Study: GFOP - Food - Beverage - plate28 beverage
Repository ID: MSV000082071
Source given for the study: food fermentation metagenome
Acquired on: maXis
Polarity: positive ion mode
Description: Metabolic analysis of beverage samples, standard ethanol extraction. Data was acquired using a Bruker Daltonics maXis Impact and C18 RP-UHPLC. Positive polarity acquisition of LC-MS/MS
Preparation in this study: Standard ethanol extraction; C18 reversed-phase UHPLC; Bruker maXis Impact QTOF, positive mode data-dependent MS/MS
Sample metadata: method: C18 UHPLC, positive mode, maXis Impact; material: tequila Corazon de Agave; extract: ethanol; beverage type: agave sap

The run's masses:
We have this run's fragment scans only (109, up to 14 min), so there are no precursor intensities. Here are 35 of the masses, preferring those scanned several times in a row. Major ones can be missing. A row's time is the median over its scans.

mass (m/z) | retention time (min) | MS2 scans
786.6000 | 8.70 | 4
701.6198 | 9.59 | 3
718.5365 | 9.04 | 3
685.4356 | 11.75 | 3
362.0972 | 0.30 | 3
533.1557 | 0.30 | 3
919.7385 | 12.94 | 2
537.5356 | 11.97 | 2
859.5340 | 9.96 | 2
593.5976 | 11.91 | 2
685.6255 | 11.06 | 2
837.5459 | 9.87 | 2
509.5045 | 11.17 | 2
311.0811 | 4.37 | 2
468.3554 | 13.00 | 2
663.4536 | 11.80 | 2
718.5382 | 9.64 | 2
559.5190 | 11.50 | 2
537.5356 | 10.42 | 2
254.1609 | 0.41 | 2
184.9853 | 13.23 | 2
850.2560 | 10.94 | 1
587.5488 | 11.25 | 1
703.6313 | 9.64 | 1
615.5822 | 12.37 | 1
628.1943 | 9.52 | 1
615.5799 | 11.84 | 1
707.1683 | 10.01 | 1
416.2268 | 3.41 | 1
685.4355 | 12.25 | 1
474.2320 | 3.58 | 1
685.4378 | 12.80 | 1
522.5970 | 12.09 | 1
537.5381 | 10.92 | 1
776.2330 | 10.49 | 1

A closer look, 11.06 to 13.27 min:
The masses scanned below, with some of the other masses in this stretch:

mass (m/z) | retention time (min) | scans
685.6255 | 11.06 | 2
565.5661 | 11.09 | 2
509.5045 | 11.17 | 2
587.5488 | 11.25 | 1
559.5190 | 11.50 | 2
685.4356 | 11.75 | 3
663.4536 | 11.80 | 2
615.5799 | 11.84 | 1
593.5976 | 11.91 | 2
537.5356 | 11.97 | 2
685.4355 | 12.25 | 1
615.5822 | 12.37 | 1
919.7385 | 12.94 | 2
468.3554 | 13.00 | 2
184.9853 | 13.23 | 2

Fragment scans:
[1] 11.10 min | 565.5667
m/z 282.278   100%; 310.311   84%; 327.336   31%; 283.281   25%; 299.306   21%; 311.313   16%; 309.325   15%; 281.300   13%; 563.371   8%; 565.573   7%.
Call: [M+H]+ of C36H72N2O2; a weak lead is N-[2-(hexadecanoylamino)ethyl]octadecanamide, CCCCCCCCCCCCCCCCCC(=O)NCCNC(=O)CCCCCCCCCCCCCCC or something close to it. Confidence 0.52. Class: Fatty Acyls.
Peaks:
282.278 C18H36NO+
299.306 C18H39N2O+
310.311 C20H40NO+
327.336 C20H43N2O+
565.573 C36H73N2O2+ (precursor)
Candidates for C36H72N2O2 [M+H]+, with the chance of each:
N-[2-(hexadecanoylamino)ethyl]octadecanamide, CCCCCCCCCCCCCCCCCC(=O)NCCNC(=O)CCCCCCCCCCCCCCC (43%)
none of these (57%)

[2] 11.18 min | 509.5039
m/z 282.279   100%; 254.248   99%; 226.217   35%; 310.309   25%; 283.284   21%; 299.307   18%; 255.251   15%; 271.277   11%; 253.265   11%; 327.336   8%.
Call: [M+H]+ of C32H64N2O2; a weak lead is N-[2-(tetradecanoylamino)ethyl]hexadecanamide, CCCCCCCCCCCCCCCC(=O)NCCNC(=O)CCCCCCCCCCCCC or something close to it. Confidence 0.50.
Peaks:
226.217 C14H28NO+
253.265 C16H33N2+
254.248 C16H32NO+
271.277 C16H35N2O+
282.279 C18H36NO+
299.307 C18H39N2O+
327.336 C20H43N2O+

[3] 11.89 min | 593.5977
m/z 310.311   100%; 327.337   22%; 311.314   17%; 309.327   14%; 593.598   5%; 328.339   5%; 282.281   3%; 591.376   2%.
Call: [M+H]+ of C38H76N2O2; probably CCCCCCCCCCCCCCCCCC(=O)NCCNC(=O)CCCCCCCCCCCCCCCCC or a near isomer. Confidence 0.75. Class: Fatty Acyls.
Peaks:
309.327 C20H41N2+
310.311 C20H40NO+
327.337 C20H43N2O+
593.598 C38H77N2O2+ (precursor)

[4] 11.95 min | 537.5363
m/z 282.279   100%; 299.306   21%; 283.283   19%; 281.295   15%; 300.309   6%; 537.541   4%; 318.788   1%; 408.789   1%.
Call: [M+H]+ of C34H68N2O2; a weak lead is N-[2-(hexadecanoylamino)ethyl]hexadecanamide, CCCCCCCCCCCCCCCC(=O)NCCNC(=O)CCCCCCCCCCCCCCC or something close to it. Confidence 0.68. Class: Fatty Acyls.
Peaks:
281.295 C18H37N2+
282.279 C18H36NO+
299.306 C18H39N2O+
537.541 C34H69N2O2+ (precursor)

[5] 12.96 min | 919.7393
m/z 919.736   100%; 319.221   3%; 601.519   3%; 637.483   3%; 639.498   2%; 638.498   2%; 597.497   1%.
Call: Ion formula probably C57H100NaO7+. Confidence 0.54.

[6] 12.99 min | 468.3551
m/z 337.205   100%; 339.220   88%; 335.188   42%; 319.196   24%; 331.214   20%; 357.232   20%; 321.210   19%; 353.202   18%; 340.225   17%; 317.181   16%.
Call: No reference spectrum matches. No formula scored well.

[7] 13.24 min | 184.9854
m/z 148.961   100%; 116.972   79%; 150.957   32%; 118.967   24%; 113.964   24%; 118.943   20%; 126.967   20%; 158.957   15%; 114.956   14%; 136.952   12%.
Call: Likely inorganic or metal-containing ion. Confidence 0.80.

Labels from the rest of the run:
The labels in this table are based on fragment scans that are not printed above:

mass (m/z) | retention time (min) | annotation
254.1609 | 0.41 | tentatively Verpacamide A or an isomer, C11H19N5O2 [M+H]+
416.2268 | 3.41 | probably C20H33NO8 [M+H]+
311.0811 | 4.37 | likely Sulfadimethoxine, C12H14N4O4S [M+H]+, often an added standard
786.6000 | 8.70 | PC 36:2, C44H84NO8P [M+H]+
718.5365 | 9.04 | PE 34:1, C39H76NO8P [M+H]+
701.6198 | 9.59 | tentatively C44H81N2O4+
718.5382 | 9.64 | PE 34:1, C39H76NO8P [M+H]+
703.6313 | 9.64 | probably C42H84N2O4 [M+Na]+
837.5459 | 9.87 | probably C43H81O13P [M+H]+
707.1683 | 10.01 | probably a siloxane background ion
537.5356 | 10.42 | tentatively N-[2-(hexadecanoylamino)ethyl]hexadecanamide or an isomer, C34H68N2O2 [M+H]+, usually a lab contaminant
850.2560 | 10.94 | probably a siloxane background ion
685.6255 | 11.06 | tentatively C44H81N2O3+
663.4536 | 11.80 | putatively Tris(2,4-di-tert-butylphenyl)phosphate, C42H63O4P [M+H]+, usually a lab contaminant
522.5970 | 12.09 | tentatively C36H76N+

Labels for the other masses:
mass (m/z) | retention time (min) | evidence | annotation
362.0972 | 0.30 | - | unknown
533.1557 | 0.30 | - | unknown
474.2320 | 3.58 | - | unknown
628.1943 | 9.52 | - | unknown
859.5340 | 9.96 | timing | probably [M+Na]+ of the molecule that gives 837.5459 (C43H81O13P)
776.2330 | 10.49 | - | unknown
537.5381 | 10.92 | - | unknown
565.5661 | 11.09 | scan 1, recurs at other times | tentatively N-[2-(hexadecanoylamino)ethyl]octadecanamide or an isomer, C36H72N2O2 [M+H]+, usually a lab contaminant (perhaps background, or a peak's tail)
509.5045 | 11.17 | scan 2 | tentatively N-[2-(tetradecanoylamino)ethyl]hexadecanamide or an isomer, C32H64N2O2 [M+H]+, usually a lab contaminant
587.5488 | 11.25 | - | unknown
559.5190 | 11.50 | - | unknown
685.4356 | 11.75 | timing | probably [M+Na]+ of the molecule that gives 663.4536 (putatively Tris(2,4-di-tert-butylphenyl)phosphate), usually a lab contaminant
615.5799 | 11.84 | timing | probably [M+Na]+ of the molecule that gives 593.5976 (C38H76N2O2), usually a lab contaminant
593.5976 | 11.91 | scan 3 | likely CCCCCCCCCCCCCCCCCC(=O)NCCNC(=O)CCCCCCCCCCCCCCCCC or an isomer, C38H76N2O2 [M+H]+, usually a lab contaminant
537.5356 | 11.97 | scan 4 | tentatively N-[2-(hexadecanoylamino)ethyl]hexadecanamide or an isomer, C34H68N2O2 [M+H]+, usually a lab contaminant
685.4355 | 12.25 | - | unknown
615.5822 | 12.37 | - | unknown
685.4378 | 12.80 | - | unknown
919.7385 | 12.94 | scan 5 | tentatively C57H100NaO7+
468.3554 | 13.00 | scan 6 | unknown
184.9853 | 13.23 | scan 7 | probably an inorganic or metal-containing ion

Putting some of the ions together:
- At 9.87 min, 2 masses probably come from one molecule, C43H81O13P: 837.5459 [M+H]+ and 859.5340 [M+Na]+.
- At 11.80 min, 2 masses probably come from one molecule, putatively Tris(2,4-di-tert-butylphenyl)phosphate (C42H63O4P), usually a lab contaminant: 663.4536 [M+H]+ and 685.4356 [M+Na]+.
- At 11.91 min, 2 masses probably come from one molecule, likely CCCCCCCCCCCCCCCCCC(=O)NCCNC(=O)CCCCCCCCCCCCCCCCC or an isomer (C38H76N2O2), usually a lab contaminant: 593.5976 [M+H]+ and 615.5799 [M+Na]+.